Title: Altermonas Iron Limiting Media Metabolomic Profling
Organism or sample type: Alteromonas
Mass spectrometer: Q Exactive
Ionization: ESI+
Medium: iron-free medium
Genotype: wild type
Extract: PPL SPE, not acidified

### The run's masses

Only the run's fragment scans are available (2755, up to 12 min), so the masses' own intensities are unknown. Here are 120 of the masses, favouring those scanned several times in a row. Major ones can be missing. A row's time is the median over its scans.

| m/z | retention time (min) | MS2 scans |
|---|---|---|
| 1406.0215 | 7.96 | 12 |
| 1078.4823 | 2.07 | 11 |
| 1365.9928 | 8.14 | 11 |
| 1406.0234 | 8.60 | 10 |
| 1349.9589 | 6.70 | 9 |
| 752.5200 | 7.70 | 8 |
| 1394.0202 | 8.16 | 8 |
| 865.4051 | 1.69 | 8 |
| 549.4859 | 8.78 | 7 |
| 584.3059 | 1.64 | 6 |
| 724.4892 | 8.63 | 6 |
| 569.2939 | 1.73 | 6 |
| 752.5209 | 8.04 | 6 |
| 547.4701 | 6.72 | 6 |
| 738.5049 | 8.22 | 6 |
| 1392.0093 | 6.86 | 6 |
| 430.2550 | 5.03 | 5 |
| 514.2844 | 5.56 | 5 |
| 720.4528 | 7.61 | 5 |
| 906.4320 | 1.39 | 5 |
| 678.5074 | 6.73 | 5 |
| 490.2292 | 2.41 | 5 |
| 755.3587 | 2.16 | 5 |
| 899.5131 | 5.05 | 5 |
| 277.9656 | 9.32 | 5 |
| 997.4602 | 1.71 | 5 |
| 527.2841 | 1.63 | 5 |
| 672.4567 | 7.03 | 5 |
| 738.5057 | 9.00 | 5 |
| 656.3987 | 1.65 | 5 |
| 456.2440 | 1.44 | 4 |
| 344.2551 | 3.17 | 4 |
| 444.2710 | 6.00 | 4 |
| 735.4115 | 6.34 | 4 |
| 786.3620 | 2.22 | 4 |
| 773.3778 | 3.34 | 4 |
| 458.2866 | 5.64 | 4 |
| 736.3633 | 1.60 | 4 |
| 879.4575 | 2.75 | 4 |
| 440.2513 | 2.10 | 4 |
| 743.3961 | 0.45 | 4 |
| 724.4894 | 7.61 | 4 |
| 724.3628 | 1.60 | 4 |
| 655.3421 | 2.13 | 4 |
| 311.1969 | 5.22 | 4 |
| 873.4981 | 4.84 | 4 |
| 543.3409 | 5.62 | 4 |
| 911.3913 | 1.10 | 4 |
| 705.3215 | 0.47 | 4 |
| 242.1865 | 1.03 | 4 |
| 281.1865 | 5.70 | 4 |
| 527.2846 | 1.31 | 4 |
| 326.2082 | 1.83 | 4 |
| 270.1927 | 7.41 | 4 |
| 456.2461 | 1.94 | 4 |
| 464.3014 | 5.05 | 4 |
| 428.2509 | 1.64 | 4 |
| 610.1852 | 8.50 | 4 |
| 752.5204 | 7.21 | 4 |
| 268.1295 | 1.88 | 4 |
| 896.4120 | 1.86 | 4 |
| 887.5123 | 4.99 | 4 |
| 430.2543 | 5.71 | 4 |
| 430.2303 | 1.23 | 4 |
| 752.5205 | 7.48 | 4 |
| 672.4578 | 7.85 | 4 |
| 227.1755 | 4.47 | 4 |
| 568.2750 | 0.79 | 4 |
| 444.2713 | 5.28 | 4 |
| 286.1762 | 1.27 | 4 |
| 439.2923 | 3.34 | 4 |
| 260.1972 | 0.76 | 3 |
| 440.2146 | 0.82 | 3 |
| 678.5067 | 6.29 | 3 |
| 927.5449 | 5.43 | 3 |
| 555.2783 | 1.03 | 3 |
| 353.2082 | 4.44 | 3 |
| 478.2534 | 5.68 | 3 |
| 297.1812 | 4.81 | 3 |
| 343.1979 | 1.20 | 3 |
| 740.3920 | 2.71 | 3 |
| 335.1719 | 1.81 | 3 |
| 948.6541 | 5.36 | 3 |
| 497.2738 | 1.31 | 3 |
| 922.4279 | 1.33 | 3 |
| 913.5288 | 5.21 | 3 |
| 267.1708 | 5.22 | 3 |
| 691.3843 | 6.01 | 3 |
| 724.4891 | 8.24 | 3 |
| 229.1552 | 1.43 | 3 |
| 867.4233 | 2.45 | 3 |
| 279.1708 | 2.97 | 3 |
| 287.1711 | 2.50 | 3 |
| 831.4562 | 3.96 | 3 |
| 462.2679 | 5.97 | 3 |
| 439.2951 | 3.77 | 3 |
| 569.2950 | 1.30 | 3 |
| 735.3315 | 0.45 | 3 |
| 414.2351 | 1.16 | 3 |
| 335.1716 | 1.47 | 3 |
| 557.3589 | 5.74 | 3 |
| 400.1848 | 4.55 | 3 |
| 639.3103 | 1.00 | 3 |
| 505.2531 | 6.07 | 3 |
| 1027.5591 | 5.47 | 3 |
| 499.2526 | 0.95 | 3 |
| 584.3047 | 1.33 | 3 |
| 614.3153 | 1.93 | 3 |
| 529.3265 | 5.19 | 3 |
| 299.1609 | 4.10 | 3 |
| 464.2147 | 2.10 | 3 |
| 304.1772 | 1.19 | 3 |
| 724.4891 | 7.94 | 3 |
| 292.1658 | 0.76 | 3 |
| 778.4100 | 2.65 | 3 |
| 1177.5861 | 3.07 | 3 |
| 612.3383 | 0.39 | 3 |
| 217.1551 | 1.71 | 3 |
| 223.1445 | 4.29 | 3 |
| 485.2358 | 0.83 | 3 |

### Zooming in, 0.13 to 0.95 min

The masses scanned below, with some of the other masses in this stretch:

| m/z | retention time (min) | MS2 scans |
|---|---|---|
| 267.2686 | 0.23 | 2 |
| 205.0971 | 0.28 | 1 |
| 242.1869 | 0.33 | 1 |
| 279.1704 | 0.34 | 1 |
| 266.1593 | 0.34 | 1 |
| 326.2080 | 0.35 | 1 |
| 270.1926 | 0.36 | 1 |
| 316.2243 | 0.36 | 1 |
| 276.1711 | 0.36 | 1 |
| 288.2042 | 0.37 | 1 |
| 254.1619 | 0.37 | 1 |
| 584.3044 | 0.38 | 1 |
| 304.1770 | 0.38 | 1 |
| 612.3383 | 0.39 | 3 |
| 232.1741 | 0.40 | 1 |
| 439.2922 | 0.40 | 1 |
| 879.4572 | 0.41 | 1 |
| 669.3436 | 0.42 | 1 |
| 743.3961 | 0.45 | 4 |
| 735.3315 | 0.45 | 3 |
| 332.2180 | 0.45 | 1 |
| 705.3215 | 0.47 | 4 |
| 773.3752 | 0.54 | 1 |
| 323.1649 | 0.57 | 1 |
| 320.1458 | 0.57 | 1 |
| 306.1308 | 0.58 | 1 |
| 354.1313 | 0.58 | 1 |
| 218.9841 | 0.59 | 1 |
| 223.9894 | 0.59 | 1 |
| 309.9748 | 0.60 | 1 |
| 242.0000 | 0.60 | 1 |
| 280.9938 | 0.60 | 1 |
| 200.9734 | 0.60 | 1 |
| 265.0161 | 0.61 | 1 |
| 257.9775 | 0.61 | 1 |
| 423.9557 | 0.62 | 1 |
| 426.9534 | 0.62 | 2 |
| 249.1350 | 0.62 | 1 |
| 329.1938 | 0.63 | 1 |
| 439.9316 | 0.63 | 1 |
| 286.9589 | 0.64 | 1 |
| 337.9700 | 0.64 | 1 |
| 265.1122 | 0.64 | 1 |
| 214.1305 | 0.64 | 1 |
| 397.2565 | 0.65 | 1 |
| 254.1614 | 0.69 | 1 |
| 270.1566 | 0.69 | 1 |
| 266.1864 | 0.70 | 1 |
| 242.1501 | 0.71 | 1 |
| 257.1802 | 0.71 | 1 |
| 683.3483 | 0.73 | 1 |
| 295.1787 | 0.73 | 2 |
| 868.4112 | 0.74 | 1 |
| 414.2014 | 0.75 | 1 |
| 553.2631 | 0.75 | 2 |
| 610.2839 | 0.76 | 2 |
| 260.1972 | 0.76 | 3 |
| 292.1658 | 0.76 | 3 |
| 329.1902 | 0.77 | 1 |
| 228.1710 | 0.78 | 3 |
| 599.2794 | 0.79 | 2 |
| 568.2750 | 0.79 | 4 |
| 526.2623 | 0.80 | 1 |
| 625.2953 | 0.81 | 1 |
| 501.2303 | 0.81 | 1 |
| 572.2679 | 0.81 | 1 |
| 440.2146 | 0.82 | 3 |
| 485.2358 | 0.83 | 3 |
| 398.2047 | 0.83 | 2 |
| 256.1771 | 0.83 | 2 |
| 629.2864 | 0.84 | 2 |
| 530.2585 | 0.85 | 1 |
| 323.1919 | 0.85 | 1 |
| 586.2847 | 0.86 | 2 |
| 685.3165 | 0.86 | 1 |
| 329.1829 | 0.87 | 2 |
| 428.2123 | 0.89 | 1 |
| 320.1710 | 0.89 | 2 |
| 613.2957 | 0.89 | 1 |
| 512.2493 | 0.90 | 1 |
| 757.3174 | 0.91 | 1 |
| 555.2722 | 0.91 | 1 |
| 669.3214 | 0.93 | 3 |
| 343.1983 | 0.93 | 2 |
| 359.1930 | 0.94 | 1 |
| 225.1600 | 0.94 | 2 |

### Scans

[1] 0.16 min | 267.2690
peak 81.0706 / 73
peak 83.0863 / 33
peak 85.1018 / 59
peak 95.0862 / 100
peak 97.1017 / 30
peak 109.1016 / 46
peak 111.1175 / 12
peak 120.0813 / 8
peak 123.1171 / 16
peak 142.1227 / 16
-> Fragment formulas: 109.1016 C8H13+, 95.0862 C7H11+, 85.1018 C6H13+, 81.0706 C6H9+. Ion formula C18H35O+; adduct and structure open. (p = 1.00).
Structure candidates for C18H36O2 [M+H-H2O]+, most likely first: stearic acid, CCCCCCCCCCCCCCCCCC(=O)O (10%); not listed (90%)

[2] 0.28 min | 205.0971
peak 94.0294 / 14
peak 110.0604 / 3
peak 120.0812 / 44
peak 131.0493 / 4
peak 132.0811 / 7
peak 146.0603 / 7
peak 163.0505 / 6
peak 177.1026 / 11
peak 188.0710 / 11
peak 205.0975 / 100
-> Assigned product ions: 188.0710 C11H10NO2+, 177.1026 C10H13N2O+, 120.0812 C8H10N+, 94.0294 C5H4NO+. Ion C11H13N2O2+, likely [M+H]+ of C11H12N2O2; structure open. (p = 0.80).
Structure candidates for C11H12N2O2 [M+H]+, most likely first: O=C1CNC(=O)C(Cc2ccccc2)N1 (12%); not listed (88%)

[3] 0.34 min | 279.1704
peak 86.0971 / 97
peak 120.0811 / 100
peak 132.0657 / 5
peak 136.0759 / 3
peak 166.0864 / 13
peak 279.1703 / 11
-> Fragment formulas: 166.0864 C9H12NO2+, 120.0811 C8H10N+, 86.0971 C5H12N+. H-Leu-Phe-OH, C15H22N2O3, [M+H]+, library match (level 2). SMILES CC(C)CC(N)C(=O)NC(Cc1ccccc1)C(=O)O Isomers are not excluded.

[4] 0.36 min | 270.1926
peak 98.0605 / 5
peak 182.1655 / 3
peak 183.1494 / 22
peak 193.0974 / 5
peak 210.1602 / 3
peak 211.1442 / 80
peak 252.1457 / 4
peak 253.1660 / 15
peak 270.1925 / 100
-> Peaks explained: 253.1660 C12H21N4O2+, 211.1442 C11H19N2O2+, 183.1494 C10H19N2O+, 98.0605 C5H8NO+. Best ion formula, uncertain: C12H24N5O2+. (p = 0.61).
Structure candidates for C12H23N5O2 [M+H]+, most likely first: cyclo(L-Leu-Arg), CC(C)CC1NC(=O)C(CCCNC(=N)N)NC1=O (27%); CCC(C)C1NC(=O)C(CCCNC(=N)N)NC1=O (in silico) (3%); not listed (70%)

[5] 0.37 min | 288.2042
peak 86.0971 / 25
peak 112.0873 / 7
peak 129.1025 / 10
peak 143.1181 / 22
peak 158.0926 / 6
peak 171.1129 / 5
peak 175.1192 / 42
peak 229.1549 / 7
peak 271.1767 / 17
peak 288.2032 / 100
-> Fragment formulas: 271.1767 C12H23N4O3+, 229.1549 C11H21N2O3+, 175.1192 C6H15N4O2+, 143.1181 C7H15N2O+, 129.1025 C6H13N2O+, 86.0971 C5H12N+. Tentative: isoleucylarginine (C12H25N5O3, [M+H]+), CCC(C)C(N)C(=O)NC(CCCN=C(N)N)C(=O)O, or a close isomer. Belongs to Organic acids and derivatives / Carboxylic acids and derivatives.

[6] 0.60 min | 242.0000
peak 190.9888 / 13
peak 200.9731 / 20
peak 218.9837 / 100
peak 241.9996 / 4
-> Likely inorganic or metal-containing ion. (p = 0.80)

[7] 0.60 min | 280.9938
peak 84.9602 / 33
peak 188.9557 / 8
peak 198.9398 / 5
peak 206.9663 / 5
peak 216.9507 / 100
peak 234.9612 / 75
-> Likely inorganic or metal-containing ion. (p = 0.80)

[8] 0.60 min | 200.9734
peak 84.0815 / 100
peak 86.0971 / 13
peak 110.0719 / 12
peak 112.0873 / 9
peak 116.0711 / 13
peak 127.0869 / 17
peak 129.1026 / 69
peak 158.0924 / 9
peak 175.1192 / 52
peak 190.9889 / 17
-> Unassigned.

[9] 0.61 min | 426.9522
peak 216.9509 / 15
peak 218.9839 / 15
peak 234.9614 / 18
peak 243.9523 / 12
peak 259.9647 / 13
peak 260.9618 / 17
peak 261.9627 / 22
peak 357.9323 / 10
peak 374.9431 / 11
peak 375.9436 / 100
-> Likely inorganic or metal-containing ion. (p = 0.80)

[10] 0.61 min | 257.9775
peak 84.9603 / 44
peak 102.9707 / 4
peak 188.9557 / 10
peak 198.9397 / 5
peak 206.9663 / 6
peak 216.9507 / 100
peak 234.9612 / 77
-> Likely inorganic or metal-containing ion. (p = 0.80)

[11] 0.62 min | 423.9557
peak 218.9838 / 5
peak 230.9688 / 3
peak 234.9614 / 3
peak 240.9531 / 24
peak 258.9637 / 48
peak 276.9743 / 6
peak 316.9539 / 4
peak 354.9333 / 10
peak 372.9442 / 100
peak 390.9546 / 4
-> Likely inorganic or metal-containing ion. (p = 0.80)

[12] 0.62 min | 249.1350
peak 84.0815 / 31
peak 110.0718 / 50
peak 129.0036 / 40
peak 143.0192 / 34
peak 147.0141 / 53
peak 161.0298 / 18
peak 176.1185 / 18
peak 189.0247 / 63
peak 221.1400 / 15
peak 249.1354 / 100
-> Losses from the precursor: CO to 221.1400. Peaks explained: 176.1185 C10H14N3+, 110.0718 C5H8N3+, 84.0815 C5H10N+. Ion C12H17N4O2+, likely [M+H]+ of C12H16N4O2; structure open.

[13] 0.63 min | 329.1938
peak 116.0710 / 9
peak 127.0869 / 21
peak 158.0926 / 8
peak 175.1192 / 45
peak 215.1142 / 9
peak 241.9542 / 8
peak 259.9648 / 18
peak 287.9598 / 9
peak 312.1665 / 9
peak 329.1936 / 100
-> Assigned product ions: 175.1192 C6H15N4O2+, 127.0869 C6H11N2O+. Ion C13H25N6O4+, likely [M+H]+ of C13H24N6O4; structure open. (p = 1.00). Class: Polypeptides.
Structure candidates for C13H24N6O4 [M+H]+, most likely first: H-Gly-Pro-Arg-OH, NCC(=O)N1CCCC1C(=O)NC(CCCN=C(N)N)C(=O)O (35%); not listed (65%)

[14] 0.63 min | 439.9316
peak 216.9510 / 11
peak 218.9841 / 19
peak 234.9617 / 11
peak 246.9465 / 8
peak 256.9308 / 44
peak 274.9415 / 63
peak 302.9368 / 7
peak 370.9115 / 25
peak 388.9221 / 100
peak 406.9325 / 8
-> Likely inorganic or metal-containing ion. (p = 0.80)

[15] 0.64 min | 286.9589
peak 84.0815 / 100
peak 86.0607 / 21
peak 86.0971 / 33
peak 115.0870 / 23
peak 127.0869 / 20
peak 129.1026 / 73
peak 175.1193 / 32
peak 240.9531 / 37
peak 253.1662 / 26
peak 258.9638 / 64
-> Likely inorganic or metal-containing ion. This scan alone may not settle the call. (p = 0.78)

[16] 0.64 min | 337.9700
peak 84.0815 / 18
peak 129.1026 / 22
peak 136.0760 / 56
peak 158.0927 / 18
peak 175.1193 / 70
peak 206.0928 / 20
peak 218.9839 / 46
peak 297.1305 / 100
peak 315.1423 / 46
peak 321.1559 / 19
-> Low-mass fragments fit 136.0760 C8H10NO+, 129.1026 C6H13N2O+, 84.0815 C5H10N+. Possible markers: 136.0760 (tyrosine immonium), 84.0815 (lysine or pipecolate immonium).

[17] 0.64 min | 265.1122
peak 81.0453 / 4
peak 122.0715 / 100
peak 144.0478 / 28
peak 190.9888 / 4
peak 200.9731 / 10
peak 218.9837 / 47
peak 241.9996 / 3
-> Assigned product ions: 144.0478 C6H10NOS+, 122.0715 C6H8N3+, 81.0453 C4H5N2+. Ion formula C12H17N4OS+; adduct and structure open. (p = 1.00) Class: Diazines.

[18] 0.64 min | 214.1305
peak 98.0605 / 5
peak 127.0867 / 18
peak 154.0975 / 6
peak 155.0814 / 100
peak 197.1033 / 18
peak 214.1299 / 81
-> Fragments: 197.1033 C8H13N4O2+, 155.0814 C7H11N2O2+. Ion C8H16N5O2+, likely [M+H]+ of C8H15N5O2; structure open. (p = 0.97).
Structure candidates for C8H15N5O2 [M+H]+, most likely first: 2-[3-[(2S)-3,6-dioxopiperazin-2-yl]propyl]guanidine, NC(N)=NCCCC1NC(=O)CNC1=O (46%); not listed (54%)

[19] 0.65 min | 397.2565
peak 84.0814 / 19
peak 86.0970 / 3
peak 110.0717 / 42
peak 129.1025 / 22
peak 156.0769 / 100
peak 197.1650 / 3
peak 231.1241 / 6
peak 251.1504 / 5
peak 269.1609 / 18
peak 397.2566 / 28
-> Assigned ions: 156.0769 C6H10N3O2+, 129.1025 C6H13N2O+, 110.0717 C5H8N3+, 84.0814 C5H10N+. Tentatively CC(C)CC(NC(=O)C(N)CCCCN)C(=O)NC(Cc1cnc[nH]1)C(=O)O or a related isomer (C18H32N6O4, [M+H]+). (p = 0.52). Class: Polypeptides.
Structure candidates for C18H32N6O4 [M+H]+, most likely first: CC(C)CC(NC(=O)C(N)CCCCN)C(=O)NC(Cc1cnc[nH]1)C(=O)O (14%); CCC(C)C(NC(=O)C(N)CCCCN)C(=O)NC(Cc1cnc[nH]1)C(=O)O (12%); not listed (74%)

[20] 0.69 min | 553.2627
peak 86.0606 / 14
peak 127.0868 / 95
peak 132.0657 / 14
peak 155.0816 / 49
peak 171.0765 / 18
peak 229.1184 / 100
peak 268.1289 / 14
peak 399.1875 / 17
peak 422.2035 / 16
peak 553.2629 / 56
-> Peaks explained: 229.1184 C10H17N2O4+, 127.0868 C6H11N2O+. Tentatively NCC(=O)N1CCCC1C(=O)N1CC(O)CC1C(=O)NCC(=O)N1CCCC1C(=O)N1CC(O)CC1C(=O)O or a related isomer (C24H36N6O9, [M+H]+). (p = 0.55)

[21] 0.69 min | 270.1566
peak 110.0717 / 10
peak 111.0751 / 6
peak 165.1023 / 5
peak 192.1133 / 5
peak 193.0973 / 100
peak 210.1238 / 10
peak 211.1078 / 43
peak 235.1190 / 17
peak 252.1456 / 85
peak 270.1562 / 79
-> Fragment formulas: 252.1456 C11H18N5O2+, 211.1078 C10H15N2O3+, 193.0973 C10H13N2O2+. Ion C11H20N5O3+, likely [M+H]+ of C11H19N5O3; structure open. (p = 0.92).
Structure candidates for C11H19N5O3 [M+H]+, most likely first: N=C(N)NCCCC1NC(=O)C2(O)CCCN2C1=O (in silico) (16%); N=C(N)NCCCC1(O)NC(=O)C2CCCN2C1=O (in silico) (3%); not listed (81%)

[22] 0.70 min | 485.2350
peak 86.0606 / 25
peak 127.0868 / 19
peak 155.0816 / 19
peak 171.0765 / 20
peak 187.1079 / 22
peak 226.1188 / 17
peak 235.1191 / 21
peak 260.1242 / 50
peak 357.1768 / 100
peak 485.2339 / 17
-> Ion C20H33N6O8+, likely [M+H]+ of C20H32N6O8; structure open. This scan alone may not settle the call. (p = 0.74)

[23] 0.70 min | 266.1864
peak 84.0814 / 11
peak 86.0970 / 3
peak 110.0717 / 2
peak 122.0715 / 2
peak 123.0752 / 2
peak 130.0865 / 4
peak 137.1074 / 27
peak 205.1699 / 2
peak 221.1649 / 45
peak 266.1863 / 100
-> Losses from the precursor: CH3NO to 221.1649. Best ion formula, uncertain: C14H24N3O2+. This ion alone may not settle the call. (p = 0.84)

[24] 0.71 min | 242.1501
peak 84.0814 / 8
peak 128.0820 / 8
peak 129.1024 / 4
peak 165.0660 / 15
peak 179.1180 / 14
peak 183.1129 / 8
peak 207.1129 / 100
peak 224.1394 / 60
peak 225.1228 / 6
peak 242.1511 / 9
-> Assigned product ions: 224.1394 C11H18N3O2+, 207.1129 C11H15N2O2+, 165.0660 C8H9N2O2+. Ion formula C11H20N3O3+; adduct and structure open. (p = 0.97)

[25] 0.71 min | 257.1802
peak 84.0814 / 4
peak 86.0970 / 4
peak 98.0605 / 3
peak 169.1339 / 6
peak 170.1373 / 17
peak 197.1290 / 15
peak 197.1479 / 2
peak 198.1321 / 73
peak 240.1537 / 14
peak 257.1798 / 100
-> Losses from the precursor: NH3 to 240.1537. Ion formula C11H22N5O2+; adduct and structure open. What was isolated is the M+1 isotope of that ion.

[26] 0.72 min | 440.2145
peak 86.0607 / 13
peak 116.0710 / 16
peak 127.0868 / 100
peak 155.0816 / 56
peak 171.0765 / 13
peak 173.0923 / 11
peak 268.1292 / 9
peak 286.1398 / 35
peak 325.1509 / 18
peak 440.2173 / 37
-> Assigned product ions: 325.1509 C14H21N4O5+, 286.1398 C12H20N3O5+, 155.0816 C7H11N2O2+, 127.0868 C6H11N2O+. [M+H]+ of C19H29N5O7; probably NCC(=O)N1CCCC1C(=O)N1CC(O)CC1C(=O)NCC(=O)N1CCCC1C(=O)O or a near isomer. (p = 0.72)

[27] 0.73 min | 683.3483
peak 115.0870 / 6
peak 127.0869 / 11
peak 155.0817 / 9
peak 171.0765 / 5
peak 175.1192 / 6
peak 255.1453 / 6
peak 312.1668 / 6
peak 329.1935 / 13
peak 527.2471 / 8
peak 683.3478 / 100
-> Low-mass fragments fit 171.0765 C7H11N2O3+, 155.0817 C7H11N2O2+, 127.0869 C6H11N2O+, 115.0870 C5H11N2O+. Candidate ion formulas, none certain: C32H51N4O12+ 0.13; C36H51N4O7S+ 0.13.

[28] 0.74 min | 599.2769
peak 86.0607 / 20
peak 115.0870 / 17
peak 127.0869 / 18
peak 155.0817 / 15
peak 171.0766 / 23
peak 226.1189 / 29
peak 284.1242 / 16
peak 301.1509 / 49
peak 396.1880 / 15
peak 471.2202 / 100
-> Fragments: 471.2202 C19H31N6O8+, 226.1189 C10H16N3O3+, 171.0766 C7H11N2O3+, 86.0607 C4H8NO+. Ion C24H39N8O10+, likely [M+H]+ of C24H38N8O10; structure open. (p = 0.93) Class: Polypeptides.

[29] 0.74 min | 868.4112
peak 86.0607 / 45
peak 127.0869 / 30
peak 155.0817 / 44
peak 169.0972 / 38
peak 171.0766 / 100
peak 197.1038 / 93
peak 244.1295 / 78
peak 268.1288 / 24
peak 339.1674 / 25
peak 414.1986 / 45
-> Low-mass fragments fit 171.0766 C7H11N2O3+, 169.0972 C8H13N2O2+, 155.0817 C7H11N2O2+, 127.0869 C6H11N2O+, 86.0607 C4H8NO+.

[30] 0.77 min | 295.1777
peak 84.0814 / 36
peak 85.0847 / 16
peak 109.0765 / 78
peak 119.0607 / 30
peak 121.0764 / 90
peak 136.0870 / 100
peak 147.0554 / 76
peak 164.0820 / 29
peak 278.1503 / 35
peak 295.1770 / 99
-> Assigned product ions: 278.1503 C14H20N3O3+, 147.0554 C8H7N2O+, 136.0870 C7H10N3+, 121.0764 C7H9N2+, 109.0765 C6H9N2+, 84.0814 C5H10N+. Ion C14H23N4O3+, likely [M+H]+ of C14H22N4O3; structure open. (p = 0.93)

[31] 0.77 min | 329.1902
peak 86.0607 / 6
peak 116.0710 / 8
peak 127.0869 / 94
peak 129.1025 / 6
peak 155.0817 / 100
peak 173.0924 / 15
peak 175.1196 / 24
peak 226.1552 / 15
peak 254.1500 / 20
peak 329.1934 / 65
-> Low-mass fragments fit 173.0924 C7H13N2O3+, 155.0817 C7H11N2O2+, 127.0869 C6H11N2O+, 116.0710 C5H10NO2+, 86.0607 C4H8NO+. Candidate ion formulas, none certain: C16H29N2O3S+ 0.29.

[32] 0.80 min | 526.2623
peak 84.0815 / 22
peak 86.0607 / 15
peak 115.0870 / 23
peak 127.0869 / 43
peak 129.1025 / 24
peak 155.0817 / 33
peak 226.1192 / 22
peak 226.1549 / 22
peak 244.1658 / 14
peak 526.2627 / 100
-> Assigned ions: 155.0817 C7H11N2O2+, 129.1025 C6H13N2O+, 127.0869 C6H11N2O+. Best ion formula, uncertain: C22H36N7O8+. (p = 0.57).
Structure candidates for C22H35N7O8 [M+H]+, most likely first: CC(NC(=O)C1CCCN1C(=O)CN)C(=O)NC(CC(N)=O)C(=O)NC(C)C(=O)N1CCCC1C(=O)O (in silico) (8%); CC(=O)NC(CO)C(=O)N1CCCC1C(=O)NC(C)C(=O)NCC(=O)NCC(=O)N1CCCC1C(N)=O (7%); CC(NC(=O)C1CCCN1C(=O)CN)C(=O)NCC(=O)N1CCCC1C(=O)NC(C)C(=O)NCC(=O)O (6%); not listed (79%)

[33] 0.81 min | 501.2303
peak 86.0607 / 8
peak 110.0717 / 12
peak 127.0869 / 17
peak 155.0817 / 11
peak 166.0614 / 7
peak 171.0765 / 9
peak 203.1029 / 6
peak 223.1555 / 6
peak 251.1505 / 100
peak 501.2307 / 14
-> Low-mass fragments fit 171.0765 C7H11N2O3+, 155.0817 C7H11N2O2+, 127.0869 C6H11N2O+, 110.0717 C5H8N3+, 86.0607 C4H8NO+.

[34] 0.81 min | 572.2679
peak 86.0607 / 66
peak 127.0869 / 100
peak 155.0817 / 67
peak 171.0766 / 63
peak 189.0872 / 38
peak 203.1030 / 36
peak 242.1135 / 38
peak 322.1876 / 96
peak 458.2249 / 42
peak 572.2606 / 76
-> Low-mass fragments fit 171.0766 C7H11N2O3+, 155.0817 C7H11N2O2+, 127.0869 C6H11N2O+, 86.0607 C4H8NO+.

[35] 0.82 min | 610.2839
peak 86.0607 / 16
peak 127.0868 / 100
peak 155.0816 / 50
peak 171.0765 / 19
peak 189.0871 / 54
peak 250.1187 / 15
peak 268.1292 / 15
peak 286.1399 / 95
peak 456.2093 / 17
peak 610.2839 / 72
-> Fragments: 286.1399 C12H20N3O5+, 189.0871 C7H13N2O4+, 127.0868 C6H11N2O+. Tentatively NCC(=O)N1CCCC1C(=O)N1CC(O)CC1C(=O)NCC(=O)N1CCCC1C(=O)N1CC(O)CC1C(=O)NCC(=O)O or a related isomer (C26H39N7O10, [M+H]+). (p = 0.62)

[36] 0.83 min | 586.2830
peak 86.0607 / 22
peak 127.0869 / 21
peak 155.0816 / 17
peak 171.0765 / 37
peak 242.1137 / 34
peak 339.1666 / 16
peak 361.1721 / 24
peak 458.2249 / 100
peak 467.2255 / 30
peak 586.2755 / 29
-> Ion C24H40N7O10+, likely [M+H]+ of C24H39N7O10; structure open. This scan alone may not settle the call. (p = 0.72)

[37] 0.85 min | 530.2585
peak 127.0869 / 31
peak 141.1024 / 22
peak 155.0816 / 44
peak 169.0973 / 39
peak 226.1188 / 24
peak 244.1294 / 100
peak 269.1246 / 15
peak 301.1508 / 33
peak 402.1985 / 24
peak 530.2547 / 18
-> Fragments: 402.1985 C16H28N5O7+, 244.1294 C10H18N3O4+, 226.1188 C10H16N3O3+, 169.0973 C8H13N2O2+, 155.0816 C7H11N2O2+, 127.0869 C6H11N2O+. Ion C21H36N7O9+, likely [M+H]+ of C21H35N7O9; structure open. (p = 0.97) Class: Polypeptides.

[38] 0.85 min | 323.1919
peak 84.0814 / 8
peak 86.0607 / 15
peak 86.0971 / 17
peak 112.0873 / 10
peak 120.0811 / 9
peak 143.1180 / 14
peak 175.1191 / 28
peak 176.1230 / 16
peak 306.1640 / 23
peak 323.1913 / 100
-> Low-mass fragments fit 143.1180 C7H15N2O+, 120.0811 C8H10N+, 112.0873 C5H10N3+, 86.0971 C5H12N+, 86.0607 C4H8NO+. Possible markers: 120.0811 (phenylalanine immonium), 86.0971 (leucine or isoleucine immonium).

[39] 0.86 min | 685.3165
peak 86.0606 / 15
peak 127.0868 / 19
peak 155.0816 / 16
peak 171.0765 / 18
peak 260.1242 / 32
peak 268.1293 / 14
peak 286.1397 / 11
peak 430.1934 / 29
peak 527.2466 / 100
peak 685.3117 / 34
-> Peaks explained: 527.2466 C22H35N6O9+, 260.1242 C10H18N3O5+, 171.0765 C7H11N2O3+, 155.0816 C7H11N2O2+, 127.0868 C6H11N2O+, 86.0606 C4H8NO+. Best ion formula, uncertain: C28H45N8O12+. (p = 0.59)

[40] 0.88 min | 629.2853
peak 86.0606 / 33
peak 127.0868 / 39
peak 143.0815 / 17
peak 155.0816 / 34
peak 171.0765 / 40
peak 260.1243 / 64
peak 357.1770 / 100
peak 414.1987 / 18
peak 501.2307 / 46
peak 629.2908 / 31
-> Low-mass fragments fit 171.0765 C7H11N2O3+, 155.0816 C7H11N2O2+, 143.0815 C6H11N2O2+, 127.0868 C6H11N2O+, 86.0606 C4H8NO+.

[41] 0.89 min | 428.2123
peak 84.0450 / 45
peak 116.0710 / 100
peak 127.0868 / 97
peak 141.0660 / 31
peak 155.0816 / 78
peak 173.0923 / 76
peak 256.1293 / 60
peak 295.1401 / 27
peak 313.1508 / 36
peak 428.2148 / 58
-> Assigned ions: 256.1293 C11H18N3O4+, 173.0923 C7H13N2O3+, 155.0816 C7H11N2O2+, 127.0868 C6H11N2O+, 116.0710 C5H10NO2+, 84.0450 C4H6NO+. Ion C18H30N5O7+, likely [M+H]+ of C18H29N5O7; structure open. (p = 0.89).
Structure candidates for C18H29N5O7 [M+H]+, most likely first: CC(O)C(NC(=O)C1CCCN1C(=O)CN)C(=O)NCC(=O)N1CCCC1C(=O)O (in silico) (18%); not listed (82%)

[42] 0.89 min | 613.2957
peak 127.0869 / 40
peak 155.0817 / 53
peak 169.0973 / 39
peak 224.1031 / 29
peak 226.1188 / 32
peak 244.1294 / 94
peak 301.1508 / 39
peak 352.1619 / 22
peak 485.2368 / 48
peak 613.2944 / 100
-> Peaks explained: 244.1294 C10H18N3O4+, 155.0817 C7H11N2O2+. Ion C25H41N8O10+, likely [M+H]+ of C25H40N8O10; structure open. (p = 0.85) Class: Polypeptides.

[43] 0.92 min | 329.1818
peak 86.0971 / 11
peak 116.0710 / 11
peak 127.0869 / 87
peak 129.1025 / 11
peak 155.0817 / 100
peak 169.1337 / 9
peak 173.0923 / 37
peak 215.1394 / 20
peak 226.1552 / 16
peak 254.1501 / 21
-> Assigned ions: 254.1501 C12H20N3O3+, 173.0923 C7H13N2O3+, 155.0817 C7H11N2O2+, 127.0869 C6H11N2O+. Ion C14H25N4O5+, likely [M+H]+ of C14H24N4O5; structure open. (p = 0.97). Class: Polypeptides.
Structure candidates for C14H24N4O5 [M+H]+, most likely first: CC(C)C(NC(=O)C1CCCN1C(=O)CN)C(=O)NCC(=O)O (in silico) (19%); not listed (81%)

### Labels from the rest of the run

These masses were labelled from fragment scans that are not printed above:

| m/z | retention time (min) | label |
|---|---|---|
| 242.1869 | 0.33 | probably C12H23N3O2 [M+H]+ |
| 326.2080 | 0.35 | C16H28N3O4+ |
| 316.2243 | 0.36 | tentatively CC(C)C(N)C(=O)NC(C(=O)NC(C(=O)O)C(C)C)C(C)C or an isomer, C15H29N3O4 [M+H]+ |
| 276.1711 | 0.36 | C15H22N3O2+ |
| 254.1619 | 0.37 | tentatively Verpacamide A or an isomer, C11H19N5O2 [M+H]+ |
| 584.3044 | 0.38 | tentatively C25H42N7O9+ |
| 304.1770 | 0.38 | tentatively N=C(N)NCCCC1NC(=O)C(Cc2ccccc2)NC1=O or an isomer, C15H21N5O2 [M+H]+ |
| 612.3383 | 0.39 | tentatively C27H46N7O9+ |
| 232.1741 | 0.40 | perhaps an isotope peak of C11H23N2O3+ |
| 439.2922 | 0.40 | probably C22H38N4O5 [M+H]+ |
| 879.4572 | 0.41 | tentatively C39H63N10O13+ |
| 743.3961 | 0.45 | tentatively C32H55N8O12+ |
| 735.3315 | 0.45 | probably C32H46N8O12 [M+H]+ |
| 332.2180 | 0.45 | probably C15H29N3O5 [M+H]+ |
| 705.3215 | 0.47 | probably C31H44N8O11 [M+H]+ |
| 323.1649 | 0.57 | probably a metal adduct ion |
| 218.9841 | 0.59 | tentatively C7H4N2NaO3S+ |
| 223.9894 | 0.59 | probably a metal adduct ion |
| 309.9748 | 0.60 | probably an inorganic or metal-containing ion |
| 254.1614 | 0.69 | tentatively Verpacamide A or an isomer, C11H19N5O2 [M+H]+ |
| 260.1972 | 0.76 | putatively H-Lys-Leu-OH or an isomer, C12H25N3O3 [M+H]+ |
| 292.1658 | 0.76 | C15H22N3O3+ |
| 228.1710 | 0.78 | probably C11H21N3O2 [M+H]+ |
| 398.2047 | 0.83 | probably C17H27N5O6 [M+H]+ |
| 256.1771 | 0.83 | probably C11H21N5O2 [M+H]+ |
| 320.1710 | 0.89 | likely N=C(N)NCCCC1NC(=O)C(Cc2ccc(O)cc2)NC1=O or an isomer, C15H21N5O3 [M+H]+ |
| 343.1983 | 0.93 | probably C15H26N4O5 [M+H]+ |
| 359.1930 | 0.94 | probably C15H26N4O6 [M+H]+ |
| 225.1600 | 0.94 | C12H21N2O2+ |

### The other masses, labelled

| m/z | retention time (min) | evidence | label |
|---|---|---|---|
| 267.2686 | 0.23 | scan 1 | C18H35O+ |
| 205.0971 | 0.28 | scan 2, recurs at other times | probably C11H12N2O2 [M+H]+ (perhaps background, or a peak's tail) |
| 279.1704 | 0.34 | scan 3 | putatively H-Leu-Phe-OH or an isomer, C15H22N2O3 [M+H]+ |
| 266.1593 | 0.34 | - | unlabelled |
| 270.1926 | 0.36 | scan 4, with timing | probably [M+H-H2O]+ of the molecule that gives 288.2042 (tentatively isoleucylarginine or an isomer) |
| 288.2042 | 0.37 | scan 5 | tentatively isoleucylarginine or an isomer, C12H25N5O3 [M+H]+ |
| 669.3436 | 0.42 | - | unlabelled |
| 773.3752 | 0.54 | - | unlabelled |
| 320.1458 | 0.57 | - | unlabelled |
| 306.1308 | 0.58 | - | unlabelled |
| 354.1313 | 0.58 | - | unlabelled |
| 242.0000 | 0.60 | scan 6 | probably an inorganic or metal-containing ion |
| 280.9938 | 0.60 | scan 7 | probably an inorganic or metal-containing ion |
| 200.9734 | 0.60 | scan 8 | unlabelled |
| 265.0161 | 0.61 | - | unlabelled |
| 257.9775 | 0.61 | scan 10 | probably an inorganic or metal-containing ion |
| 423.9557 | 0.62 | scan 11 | probably an inorganic or metal-containing ion |
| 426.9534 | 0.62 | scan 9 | probably an inorganic or metal-containing ion |
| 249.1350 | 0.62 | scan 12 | probably C12H16N4O2 [M+H]+ |
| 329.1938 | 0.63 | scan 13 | probably C13H24N6O4 [M+H]+ |
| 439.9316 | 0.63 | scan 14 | probably an inorganic or metal-containing ion |
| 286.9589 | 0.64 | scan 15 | probably an inorganic or metal-containing ion |
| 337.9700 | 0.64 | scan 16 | unlabelled |
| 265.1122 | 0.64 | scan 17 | C12H17N4OS+ |
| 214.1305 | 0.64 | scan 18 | probably C8H15N5O2 [M+H]+ |
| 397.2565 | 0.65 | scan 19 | tentatively CC(C)CC(NC(=O)C(N)CCCCN)C(=O)NC(Cc1cnc[nH]1)C(=O)O or an isomer, C18H32N6O4 [M+H]+ |
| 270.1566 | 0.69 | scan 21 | probably C11H19N5O3 [M+H]+ |
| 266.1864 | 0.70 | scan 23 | tentatively C14H24N3O2+ |
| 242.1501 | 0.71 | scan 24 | C11H20N3O3+ |
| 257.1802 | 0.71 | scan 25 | perhaps an isotope peak of C11H22N5O2+ |
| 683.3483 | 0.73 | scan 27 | unlabelled |
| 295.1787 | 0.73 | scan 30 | probably C14H22N4O3 [M+H]+ |
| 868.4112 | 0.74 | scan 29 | unlabelled |
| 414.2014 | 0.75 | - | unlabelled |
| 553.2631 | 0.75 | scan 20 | tentatively NCC(=O)N1CCCC1C(=O)N1CC(O)CC1C(=O)NCC(=O)N1CCCC1C(=O)N1CC(O)CC1C(=O)O or an isomer, C24H36N6O9 [M+H]+ |
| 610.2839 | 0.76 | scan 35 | tentatively NCC(=O)N1CCCC1C(=O)N1CC(O)CC1C(=O)NCC(=O)N1CCCC1C(=O)N1CC(O)CC1C(=O)NCC(=O)O or an isomer, C26H39N7O10 [M+H]+ |
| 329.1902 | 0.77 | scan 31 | unlabelled |
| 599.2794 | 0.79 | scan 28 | probably C24H38N8O10 [M+H]+ |
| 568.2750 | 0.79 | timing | probably [M+H-H2O]+ of the molecule that gives 586.2847 (C24H39N7O10) |
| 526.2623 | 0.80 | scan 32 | tentatively C22H36N7O8+ |
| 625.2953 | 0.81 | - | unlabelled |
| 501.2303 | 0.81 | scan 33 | unlabelled |
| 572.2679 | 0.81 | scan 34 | unlabelled |
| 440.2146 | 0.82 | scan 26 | likely NCC(=O)N1CCCC1C(=O)N1CC(O)CC1C(=O)NCC(=O)N1CCCC1C(=O)O or an isomer, C19H29N5O7 [M+H]+ |
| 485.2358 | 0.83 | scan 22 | probably C20H32N6O8 [M+H]+ |
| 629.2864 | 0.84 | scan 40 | unlabelled |
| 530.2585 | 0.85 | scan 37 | probably C21H35N7O9 [M+H]+ |
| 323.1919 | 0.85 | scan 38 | unlabelled |
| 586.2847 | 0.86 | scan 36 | probably C24H39N7O10 [M+H]+ |
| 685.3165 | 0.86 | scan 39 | tentatively C28H45N8O12+ |
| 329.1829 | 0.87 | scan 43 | probably C14H24N4O5 [M+H]+ |
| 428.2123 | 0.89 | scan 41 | probably C18H29N5O7 [M+H]+ |
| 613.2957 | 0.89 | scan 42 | probably C25H40N8O10 [M+H]+ |
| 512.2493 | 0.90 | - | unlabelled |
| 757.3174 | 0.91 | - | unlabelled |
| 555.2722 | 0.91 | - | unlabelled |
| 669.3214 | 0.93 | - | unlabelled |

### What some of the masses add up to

- At 0.37 min, 2 masses probably come from one molecule, tentatively isoleucylarginine or an isomer (C12H25N5O3): 288.2042 [M+H]+ and 270.1926 [M+H-H2O]+.
- At 0.86 min, 2 masses probably come from one molecule, C24H39N7O10: 586.2847 [M+H]+ and 568.2750 [M+H-H2O]+.